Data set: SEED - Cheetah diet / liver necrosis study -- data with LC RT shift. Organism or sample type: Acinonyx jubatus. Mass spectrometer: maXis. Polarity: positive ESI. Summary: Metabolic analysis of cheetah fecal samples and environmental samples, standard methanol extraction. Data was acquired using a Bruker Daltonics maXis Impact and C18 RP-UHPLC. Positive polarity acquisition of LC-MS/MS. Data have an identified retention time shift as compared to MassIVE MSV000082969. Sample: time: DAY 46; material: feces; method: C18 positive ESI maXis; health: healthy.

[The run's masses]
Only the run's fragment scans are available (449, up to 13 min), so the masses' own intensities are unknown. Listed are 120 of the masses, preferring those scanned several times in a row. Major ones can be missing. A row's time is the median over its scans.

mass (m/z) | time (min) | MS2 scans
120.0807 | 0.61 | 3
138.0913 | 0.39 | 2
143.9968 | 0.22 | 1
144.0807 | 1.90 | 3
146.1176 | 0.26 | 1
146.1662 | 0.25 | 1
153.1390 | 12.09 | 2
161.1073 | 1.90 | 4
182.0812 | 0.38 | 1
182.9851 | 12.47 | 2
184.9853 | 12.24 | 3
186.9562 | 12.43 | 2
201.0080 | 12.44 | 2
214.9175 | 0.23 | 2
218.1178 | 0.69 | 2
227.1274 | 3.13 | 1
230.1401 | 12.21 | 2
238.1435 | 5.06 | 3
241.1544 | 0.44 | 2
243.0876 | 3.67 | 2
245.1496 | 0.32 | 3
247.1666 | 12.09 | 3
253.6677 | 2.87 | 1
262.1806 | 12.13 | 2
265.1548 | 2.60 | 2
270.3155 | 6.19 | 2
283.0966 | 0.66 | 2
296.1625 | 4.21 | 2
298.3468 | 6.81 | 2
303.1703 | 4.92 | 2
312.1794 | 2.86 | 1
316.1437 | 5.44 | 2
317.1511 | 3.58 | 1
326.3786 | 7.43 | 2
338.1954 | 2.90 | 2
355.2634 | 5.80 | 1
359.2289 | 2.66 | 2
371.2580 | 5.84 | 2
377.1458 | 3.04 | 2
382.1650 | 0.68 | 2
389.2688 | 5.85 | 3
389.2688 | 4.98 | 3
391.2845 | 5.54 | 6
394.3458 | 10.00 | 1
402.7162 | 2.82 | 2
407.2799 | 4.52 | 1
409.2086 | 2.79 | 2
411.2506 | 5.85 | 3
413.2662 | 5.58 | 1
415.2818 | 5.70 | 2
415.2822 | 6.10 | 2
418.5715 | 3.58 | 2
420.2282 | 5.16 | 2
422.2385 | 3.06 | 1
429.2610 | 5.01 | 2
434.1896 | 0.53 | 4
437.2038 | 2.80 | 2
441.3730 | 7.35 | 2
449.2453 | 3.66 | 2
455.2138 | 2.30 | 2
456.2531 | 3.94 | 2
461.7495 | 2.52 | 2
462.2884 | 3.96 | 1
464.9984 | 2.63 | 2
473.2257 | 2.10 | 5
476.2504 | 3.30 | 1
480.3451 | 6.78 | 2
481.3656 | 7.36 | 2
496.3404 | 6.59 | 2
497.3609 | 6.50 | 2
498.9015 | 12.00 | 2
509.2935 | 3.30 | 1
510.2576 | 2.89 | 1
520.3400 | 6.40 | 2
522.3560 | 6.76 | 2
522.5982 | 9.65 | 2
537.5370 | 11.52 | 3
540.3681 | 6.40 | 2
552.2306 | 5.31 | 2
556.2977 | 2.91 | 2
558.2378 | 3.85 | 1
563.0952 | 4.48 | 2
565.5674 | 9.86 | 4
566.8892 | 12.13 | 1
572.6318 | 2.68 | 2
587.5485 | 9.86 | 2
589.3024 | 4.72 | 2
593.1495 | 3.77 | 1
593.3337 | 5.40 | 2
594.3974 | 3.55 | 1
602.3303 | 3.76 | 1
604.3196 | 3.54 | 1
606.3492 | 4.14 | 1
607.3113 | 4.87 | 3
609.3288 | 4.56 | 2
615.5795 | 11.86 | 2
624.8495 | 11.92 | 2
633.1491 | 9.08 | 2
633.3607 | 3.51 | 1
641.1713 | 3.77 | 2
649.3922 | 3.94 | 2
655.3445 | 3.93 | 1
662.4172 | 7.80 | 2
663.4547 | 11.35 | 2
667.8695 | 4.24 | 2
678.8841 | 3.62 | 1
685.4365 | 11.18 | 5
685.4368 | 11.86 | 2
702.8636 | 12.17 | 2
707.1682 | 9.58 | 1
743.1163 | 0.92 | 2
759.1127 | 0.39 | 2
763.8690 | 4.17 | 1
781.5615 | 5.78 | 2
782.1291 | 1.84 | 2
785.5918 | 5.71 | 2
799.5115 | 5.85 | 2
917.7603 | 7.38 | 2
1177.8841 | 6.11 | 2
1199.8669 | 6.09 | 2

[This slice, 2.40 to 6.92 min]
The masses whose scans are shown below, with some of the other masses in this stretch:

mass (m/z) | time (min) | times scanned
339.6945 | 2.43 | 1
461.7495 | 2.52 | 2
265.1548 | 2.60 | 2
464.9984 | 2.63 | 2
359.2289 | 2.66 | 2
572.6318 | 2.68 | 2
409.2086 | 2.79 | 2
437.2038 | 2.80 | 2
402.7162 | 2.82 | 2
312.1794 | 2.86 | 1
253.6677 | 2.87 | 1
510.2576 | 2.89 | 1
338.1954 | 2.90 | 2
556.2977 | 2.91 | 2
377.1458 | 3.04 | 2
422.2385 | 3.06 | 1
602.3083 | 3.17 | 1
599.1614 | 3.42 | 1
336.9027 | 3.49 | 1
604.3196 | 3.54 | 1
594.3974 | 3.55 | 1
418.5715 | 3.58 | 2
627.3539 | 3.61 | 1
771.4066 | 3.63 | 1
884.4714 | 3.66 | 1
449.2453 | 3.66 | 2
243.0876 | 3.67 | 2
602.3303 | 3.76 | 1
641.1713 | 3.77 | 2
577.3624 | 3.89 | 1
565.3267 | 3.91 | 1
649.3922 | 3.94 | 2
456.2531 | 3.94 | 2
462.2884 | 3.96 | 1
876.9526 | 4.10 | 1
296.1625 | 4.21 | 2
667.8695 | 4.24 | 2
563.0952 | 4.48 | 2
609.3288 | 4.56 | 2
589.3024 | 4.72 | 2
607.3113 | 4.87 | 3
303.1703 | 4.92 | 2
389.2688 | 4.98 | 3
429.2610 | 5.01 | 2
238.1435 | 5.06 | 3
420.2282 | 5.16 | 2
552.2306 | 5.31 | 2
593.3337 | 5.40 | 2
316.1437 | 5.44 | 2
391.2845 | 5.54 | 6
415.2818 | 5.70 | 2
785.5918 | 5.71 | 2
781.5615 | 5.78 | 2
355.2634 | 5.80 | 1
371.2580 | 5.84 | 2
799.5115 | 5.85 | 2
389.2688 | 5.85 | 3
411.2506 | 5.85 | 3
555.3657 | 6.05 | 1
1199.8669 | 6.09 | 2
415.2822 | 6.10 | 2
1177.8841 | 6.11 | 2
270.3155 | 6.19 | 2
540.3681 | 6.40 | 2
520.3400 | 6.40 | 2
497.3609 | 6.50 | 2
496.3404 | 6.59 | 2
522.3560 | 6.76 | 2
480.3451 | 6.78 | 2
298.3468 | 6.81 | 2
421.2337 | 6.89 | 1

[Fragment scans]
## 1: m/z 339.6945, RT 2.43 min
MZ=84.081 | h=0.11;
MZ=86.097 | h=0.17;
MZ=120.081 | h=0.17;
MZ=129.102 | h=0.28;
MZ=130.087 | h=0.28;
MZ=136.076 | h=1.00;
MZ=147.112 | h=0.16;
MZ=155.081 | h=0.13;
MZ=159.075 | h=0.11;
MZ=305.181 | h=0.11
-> Low-mass fragments fit 136.076 C8H10NO+, 129.102 C6H13N2O+, 84.081 C5H10N+.

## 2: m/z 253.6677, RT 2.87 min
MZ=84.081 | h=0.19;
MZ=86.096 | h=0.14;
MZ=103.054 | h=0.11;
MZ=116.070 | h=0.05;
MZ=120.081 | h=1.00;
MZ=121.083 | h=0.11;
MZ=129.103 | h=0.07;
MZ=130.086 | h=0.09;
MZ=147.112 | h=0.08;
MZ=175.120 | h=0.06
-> Not annotated.

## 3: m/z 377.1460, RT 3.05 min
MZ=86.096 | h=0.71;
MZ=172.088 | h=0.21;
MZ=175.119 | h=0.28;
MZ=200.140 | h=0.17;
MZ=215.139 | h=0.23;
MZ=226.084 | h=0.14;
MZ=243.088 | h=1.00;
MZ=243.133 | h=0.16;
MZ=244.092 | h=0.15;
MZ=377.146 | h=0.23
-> Likely Riboflavin, Cc1cc2nc3c(=O)[nH]c(=O)nc-3n(CC(O)C(O)C(O)CO)c2cc1C or a close isomer (C17H20N4O6, [M+H]+). Likely class: Pteridines and derivatives.
Ranked candidates for C17H20N4O6 [M+H]+:
- Riboflavin, Cc1cc2nc3c(=O)[nH]c(=O)nc-3n(CC(O)C(O)C(O)CO)c2cc1C: 0.43
- Cc1cc2nc(-c3nnco3)c(=O)n(CC(O)C(O)C(O)CO)c2cc1C: 0.09
- Cc1cc2nc3[nH]c(=O)n(CC(O)C(O)C(O)CO)c(=O)c3nc2cc1C: 0.07
- Cc1cccc2c1nc1c(=O)n(C)c(=O)nc-1n2CC(O)C(O)C(O)CO: 0.05
- Cc1cc2nc3c(=O)[nH]c(=O)[nH]c3nc2cc1CCC(O)C(O)C(O)CO: 0.04
- not listed: 0.32
Assigned peaks:
- 377.146 C17H21N4O6+ precursor
- 243.088 C12H11N4O2+
- 226.084 C11H14O5+•
- 175.119 C6H15N4O2+
- 86.096 C5H12N+

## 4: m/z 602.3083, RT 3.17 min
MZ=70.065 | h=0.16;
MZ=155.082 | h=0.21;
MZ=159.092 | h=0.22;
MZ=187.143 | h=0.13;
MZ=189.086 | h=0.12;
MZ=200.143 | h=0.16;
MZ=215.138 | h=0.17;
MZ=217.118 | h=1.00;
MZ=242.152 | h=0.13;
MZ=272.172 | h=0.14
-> Low-mass fragments fit 159.092 C10H11N2+, 155.082 C7H11N2O2+, 70.065 C4H8N+.

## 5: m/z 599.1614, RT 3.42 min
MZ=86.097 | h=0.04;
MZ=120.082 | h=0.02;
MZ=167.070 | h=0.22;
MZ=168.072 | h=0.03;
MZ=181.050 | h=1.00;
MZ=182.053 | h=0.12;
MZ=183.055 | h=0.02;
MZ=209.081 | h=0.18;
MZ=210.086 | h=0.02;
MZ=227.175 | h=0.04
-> Unknown.

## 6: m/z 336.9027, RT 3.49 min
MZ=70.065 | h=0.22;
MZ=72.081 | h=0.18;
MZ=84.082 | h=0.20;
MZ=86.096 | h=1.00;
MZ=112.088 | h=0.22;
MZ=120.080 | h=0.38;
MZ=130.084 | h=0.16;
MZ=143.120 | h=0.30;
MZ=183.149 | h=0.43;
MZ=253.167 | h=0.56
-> Low-mass fragments fit 120.080 C8H10N+, 86.096 C5H12N+, 72.081 C4H10N+, 70.065 C4H8N+.

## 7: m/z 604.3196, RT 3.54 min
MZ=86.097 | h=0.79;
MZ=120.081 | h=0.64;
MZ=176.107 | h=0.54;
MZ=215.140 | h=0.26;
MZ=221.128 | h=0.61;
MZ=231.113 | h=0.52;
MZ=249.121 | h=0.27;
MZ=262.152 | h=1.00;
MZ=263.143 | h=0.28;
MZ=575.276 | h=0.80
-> Low-mass fragments fit 120.081 C8H10N+.

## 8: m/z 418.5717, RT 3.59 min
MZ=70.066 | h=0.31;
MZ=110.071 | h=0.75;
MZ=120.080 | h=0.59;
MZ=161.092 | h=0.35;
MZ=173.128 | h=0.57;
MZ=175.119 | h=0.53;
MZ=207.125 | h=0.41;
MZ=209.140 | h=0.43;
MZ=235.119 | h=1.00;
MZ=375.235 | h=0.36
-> Low-mass fragments fit 173.128 C8H17N2O2+, 161.092 C6H13N2O3+, 120.080 C8H10N+, 110.071 C5H8N3+.

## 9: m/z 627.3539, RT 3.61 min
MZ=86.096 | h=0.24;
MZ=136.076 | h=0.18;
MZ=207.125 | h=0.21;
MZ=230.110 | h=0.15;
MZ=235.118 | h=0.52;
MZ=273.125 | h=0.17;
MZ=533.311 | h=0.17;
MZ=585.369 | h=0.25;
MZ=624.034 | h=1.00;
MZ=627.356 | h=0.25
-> Low-mass fragments fit 86.096 C5H12N+.

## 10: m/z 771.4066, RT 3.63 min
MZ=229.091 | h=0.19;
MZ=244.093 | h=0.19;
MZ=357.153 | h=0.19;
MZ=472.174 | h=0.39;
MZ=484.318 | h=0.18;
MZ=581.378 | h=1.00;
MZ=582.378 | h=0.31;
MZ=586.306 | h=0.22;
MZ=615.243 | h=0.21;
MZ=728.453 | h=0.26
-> Unassigned.

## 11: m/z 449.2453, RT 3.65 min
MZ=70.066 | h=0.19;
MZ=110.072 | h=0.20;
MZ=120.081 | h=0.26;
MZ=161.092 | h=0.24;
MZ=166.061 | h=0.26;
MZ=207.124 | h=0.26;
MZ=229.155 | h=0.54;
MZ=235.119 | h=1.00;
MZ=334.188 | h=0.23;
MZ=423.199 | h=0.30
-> Likely magnesium adduct ion: MgC17H37N4O8+.

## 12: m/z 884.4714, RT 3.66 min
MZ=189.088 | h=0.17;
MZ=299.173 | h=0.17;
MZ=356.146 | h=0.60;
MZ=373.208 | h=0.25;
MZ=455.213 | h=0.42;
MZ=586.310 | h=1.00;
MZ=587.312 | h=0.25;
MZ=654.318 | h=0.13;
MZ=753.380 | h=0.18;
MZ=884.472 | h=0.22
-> Not annotated.

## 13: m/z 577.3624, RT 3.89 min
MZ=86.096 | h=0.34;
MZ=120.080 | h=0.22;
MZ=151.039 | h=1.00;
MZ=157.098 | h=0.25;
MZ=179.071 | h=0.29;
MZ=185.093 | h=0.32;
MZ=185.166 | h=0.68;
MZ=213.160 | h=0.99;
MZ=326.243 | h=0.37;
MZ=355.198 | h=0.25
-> Low-mass fragments fit 157.098 C7H13N2O2+, 120.080 C8H10N+, 86.096 C5H12N+.

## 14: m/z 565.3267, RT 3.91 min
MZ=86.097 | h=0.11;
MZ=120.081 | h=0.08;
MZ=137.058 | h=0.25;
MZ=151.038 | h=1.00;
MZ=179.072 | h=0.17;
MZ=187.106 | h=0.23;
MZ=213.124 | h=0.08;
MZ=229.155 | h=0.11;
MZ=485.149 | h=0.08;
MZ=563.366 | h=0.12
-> Low-mass fragments fit 120.081 C8H10N+, 86.097 C5H12N+.

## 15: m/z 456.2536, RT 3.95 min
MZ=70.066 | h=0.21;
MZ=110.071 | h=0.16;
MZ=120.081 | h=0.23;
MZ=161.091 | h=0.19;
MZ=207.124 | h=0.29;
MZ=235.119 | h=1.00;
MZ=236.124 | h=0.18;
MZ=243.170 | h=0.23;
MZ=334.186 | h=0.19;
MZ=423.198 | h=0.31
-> Low-mass fragments fit 120.081 C8H10N+, 110.071 C5H8N3+.

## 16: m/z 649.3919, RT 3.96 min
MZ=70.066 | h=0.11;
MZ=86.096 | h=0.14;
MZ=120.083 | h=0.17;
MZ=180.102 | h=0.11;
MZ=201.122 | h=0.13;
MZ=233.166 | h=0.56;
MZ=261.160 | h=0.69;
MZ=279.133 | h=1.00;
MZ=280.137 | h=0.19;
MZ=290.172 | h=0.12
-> Likely formula C32H52N6O8 ([M+H]+, ion C32H53N6O8+). Likely class: Polypeptides. A better scan would help confirm this.
Assigned peaks:
- 290.172 C12H24N3O5+
- 279.133 C14H19N2O4+
- 261.160 C15H21N2O2+
- 180.102 C10H14NO2+
- 86.096 C5H12N+
- 70.066 C4H8N+

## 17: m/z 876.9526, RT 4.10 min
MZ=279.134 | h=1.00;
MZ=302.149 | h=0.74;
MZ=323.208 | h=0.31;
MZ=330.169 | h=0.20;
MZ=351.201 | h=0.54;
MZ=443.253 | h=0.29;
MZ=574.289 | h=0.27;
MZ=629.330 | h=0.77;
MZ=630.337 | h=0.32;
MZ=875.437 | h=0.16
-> Unassigned.

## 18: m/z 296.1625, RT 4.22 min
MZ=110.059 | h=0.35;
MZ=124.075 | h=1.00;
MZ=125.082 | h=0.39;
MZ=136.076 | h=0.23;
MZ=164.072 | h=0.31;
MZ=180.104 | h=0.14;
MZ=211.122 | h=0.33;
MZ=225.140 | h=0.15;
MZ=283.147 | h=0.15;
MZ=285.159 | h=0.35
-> Low-mass fragments fit 125.082 C5H9N4+, 124.075 C7H10NO+.

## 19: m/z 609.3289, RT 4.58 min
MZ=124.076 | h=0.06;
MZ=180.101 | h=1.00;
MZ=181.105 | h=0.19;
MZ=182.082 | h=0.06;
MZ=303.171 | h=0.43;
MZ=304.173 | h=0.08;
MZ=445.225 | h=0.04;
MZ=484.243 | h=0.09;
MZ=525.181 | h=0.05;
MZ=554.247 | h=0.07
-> Likely formula C33H44N4O7 ([M+H]+, ion C33H45N4O7+). Likely class: Tetrapyrroles and derivatives.
Assigned peaks:
- 484.243 C26H34N3O6+
- 303.171 C17H23N2O3+
- 182.082 C9H12NO3+
- 180.101 C10H14NO2+
- 124.076 C7H10NO+

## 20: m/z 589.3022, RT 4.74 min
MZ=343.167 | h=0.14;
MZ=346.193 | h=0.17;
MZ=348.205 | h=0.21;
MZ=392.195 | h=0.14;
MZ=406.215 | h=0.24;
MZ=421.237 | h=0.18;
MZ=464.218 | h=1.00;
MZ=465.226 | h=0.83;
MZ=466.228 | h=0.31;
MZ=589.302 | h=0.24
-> Likely formula C33H40N4O6 ([M+H]+, ion C33H41N4O6+). Likely class: Tetrapyrroles and derivatives.
Ranked candidates for C33H40N4O6 [M+H]+:
- CC=C1C(=CC2=NC(=Cc3[nH]c(CC4NC(=O)C(CC)=C4C)c(C)c3CCC(=O)O)C(CCC(=O)O)=C2C)NC(=O)C1C (in silico): 0.13
- not listed: 0.87
Assigned peaks:
- 589.302 C33H41N4O6+ precursor
- 465.226 C28H33O6+
- 464.218 C26H30N3O5+
- 392.195 C20H28N2O6+•
- 348.205 C19H28N2O4+•
- 346.193 C24H26O2+•
- 343.167 C22H21N3O+•

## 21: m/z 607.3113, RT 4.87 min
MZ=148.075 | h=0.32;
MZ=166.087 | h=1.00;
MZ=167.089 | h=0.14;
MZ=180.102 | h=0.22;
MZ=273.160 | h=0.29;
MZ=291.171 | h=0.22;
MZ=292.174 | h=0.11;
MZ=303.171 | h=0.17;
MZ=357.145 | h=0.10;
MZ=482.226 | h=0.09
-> Likely formula C33H42N4O7 ([M+H]+, ion C33H43N4O7+). Likely class: Tetrapyrroles and derivatives.
Assigned peaks:
- 357.145 C19H21N2O5+
- 291.171 C16H23N2O3+
- 273.160 C16H21N2O2+
- 180.102 C10H14NO2+
- 166.087 C9H12NO2+
- 148.075 C7H8N4+•

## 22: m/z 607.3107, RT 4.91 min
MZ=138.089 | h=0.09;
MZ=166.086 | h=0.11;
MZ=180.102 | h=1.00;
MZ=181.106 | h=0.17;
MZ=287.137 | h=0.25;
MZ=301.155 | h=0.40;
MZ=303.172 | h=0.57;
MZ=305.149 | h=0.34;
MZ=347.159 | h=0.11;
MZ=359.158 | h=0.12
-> Tentative composition C33H43N4O7+. Likely class: Tetrapyrroles and derivatives.
Assigned peaks:
- 347.159 C18H23N2O5+
- 305.149 C16H21N2O4+
- 303.172 C20H21N3+•
- 301.155 C17H21N2O3+
- 287.137 C13H21NO6+•
- 180.102 C10H14NO2+
- 166.086 C9H12NO2+

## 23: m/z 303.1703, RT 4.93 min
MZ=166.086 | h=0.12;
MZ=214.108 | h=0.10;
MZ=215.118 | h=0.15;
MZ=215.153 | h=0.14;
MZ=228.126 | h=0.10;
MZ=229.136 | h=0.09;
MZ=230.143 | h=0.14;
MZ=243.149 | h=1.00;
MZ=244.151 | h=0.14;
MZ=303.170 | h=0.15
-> Likely formula C17H22N2O3 ([M+H]+, ion C17H23N2O3+). A better scan would help confirm this.
Assigned peaks:
- 303.170 C17H23N2O3+ precursor
- 243.149 C15H19N2O+ (C2H4O2 lost)
- 215.118 C13H15N2O+ (C4H8O2 lost)
- 166.086 C9H12NO2+

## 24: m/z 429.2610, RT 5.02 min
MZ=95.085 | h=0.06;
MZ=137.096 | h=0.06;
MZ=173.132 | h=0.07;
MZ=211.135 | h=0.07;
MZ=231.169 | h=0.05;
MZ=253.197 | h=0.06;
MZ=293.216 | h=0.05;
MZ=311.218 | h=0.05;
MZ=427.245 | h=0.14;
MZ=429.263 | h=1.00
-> Tentative composition C24H38NaO5+.

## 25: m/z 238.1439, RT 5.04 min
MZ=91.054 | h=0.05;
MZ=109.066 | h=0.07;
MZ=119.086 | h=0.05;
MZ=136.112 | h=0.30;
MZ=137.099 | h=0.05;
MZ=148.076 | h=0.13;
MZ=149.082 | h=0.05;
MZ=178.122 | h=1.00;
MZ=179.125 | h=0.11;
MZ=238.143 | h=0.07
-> Likely formula C13H19NO3 ([M+H]+, ion C13H20NO3+).
Assigned peaks:
- 238.143 C13H20NO3+ precursor
- 178.122 C11H16NO+ (C2H4O2 lost)
- 148.076 C9H10NO+ (C4H10O2 lost)
- 136.112 C9H14N+
- 119.086 C9H11+
- 109.066 C7H9O+
- 91.054 C7H7+

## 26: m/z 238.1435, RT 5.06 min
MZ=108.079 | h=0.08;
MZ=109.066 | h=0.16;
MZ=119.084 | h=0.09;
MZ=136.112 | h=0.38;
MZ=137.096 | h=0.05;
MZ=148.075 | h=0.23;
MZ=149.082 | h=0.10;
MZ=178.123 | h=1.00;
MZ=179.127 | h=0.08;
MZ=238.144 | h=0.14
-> Likely formula C13H19NO3 ([M+H]+, ion C13H20NO3+).
Assigned peaks:
- 238.144 C13H20NO3+ precursor
- 178.123 C11H16NO+ (C2H4O2 lost)
- 148.075 C9H10NO+ (C4H10O2 lost)
- 137.096 C9H13O+
- 136.112 C9H14N+

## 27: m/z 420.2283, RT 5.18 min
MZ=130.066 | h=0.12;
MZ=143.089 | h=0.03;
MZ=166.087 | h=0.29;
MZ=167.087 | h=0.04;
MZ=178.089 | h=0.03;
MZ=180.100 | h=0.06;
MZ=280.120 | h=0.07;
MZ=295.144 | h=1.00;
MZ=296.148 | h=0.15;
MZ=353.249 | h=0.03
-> Likely formula C25H29N3O3 ([M+H]+, ion C25H30N3O3+). This ion alone may not settle the call.
Assigned peaks:
- 295.144 C18H19N2O2+
- 166.087 C9H12NO2+
- 130.066 C9H8N+

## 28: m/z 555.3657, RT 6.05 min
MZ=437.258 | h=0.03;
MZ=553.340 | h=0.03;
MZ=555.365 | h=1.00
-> Tentative composition C32H52NaO6+. A better scan would help confirm this.

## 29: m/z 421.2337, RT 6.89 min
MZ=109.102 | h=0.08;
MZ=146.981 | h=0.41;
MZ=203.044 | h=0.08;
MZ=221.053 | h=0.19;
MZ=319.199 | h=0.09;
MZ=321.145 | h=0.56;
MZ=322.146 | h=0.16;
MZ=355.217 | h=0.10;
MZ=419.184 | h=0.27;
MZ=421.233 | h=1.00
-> [M+Na]+ of C18H39O7P; best candidate, uncertain: Tri(butoxyethyl)phosphate, CCCCOCCOP(=O)(OCCOCCCC)OCCOCCCC. Likely class: Organic phosphoric acids and derivatives. A better scan would help confirm this.
Ranked candidates for C18H39O7P [M+Na]+:
- Tri(butoxyethyl)phosphate, CCCCOCCOP(=O)(OCCOCCCC)OCCOCCCC: 0.60
- not listed: 0.40
Assigned peaks:
- 421.233 C18H39NaO7P+ precursor
- 321.145 C12H27NaO6P+
- 203.044 C6H13NaO4P+
- 146.981 C2H5NaO4P+
- 109.102 C8H13+

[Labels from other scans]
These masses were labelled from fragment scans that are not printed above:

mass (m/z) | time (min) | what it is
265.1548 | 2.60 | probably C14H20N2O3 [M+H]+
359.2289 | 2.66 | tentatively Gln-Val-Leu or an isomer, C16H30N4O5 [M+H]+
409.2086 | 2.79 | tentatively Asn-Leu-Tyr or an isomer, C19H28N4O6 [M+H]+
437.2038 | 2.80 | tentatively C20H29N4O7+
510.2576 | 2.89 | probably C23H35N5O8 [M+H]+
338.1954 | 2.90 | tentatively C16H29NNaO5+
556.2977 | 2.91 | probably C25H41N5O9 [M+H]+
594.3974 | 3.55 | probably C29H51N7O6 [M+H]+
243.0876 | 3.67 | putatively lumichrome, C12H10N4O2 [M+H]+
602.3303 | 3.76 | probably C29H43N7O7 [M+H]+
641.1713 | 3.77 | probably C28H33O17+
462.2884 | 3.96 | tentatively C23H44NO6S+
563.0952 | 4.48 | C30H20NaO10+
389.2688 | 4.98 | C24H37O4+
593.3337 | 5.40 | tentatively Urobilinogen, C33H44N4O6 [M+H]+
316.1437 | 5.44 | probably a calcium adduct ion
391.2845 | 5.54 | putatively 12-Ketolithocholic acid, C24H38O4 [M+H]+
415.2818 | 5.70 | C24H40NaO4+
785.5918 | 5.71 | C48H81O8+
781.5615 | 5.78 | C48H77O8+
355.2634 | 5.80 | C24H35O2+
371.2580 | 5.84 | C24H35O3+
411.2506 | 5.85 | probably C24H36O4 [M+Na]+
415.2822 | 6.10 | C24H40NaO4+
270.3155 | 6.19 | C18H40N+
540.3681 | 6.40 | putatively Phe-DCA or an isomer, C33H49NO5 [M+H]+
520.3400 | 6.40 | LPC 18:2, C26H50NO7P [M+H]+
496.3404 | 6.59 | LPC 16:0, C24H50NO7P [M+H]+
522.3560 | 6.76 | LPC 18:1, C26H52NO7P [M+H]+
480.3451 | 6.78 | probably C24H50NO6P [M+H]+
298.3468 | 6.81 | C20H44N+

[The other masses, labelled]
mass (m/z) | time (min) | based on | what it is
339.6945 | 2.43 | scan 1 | unassigned
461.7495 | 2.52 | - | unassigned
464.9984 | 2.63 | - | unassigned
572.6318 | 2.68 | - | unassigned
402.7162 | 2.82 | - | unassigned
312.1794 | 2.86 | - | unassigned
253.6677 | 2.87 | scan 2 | unassigned
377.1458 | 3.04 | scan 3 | likely Riboflavin or an isomer, C17H20N4O6 [M+H]+
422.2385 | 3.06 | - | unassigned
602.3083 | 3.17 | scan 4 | unassigned
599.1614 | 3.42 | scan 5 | unassigned
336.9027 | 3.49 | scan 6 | unassigned
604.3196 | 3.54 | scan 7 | unassigned
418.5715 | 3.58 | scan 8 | unassigned
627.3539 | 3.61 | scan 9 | unassigned
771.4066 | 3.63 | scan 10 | unassigned
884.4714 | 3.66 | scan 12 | unassigned
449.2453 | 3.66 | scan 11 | probably a magnesium adduct ion
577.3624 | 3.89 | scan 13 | unassigned
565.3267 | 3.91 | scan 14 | unassigned
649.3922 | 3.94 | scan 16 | probably C32H52N6O8 [M+H]+
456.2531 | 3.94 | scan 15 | unassigned
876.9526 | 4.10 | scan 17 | unassigned
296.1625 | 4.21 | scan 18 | unassigned
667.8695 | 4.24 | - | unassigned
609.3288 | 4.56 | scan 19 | probably C33H44N4O7 [M+H]+
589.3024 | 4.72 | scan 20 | probably C33H40N4O6 [M+H]+
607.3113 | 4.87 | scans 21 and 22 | probably C33H42N4O7 [M+H]+
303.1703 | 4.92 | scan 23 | probably C17H22N2O3 [M+H]+
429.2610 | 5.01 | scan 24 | tentatively C24H38NaO5+
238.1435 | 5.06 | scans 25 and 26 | probably C13H19NO3 [M+H]+
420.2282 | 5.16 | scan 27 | probably C25H29N3O3 [M+H]+
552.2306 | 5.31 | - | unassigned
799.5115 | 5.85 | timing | probably [2M+Na]+ of the molecule that gives 411.2506 (C24H36O4)
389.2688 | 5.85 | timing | probably [M+H]+ of the molecule that gives 411.2506 (C24H36O4)
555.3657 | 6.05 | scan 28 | tentatively C32H52NaO6+
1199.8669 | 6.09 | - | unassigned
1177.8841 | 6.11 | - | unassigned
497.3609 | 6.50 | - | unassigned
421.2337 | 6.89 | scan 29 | tentatively Tri(butoxyethyl)phosphate, C18H39O7P [M+Na]+, usually a lab contaminant

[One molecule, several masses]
- At 5.85 min, 3 masses probably come from one molecule, C24H36O4: 411.2506 [M+Na]+, 389.2688 [M+H]+ and 799.5115 [2M+Na]+.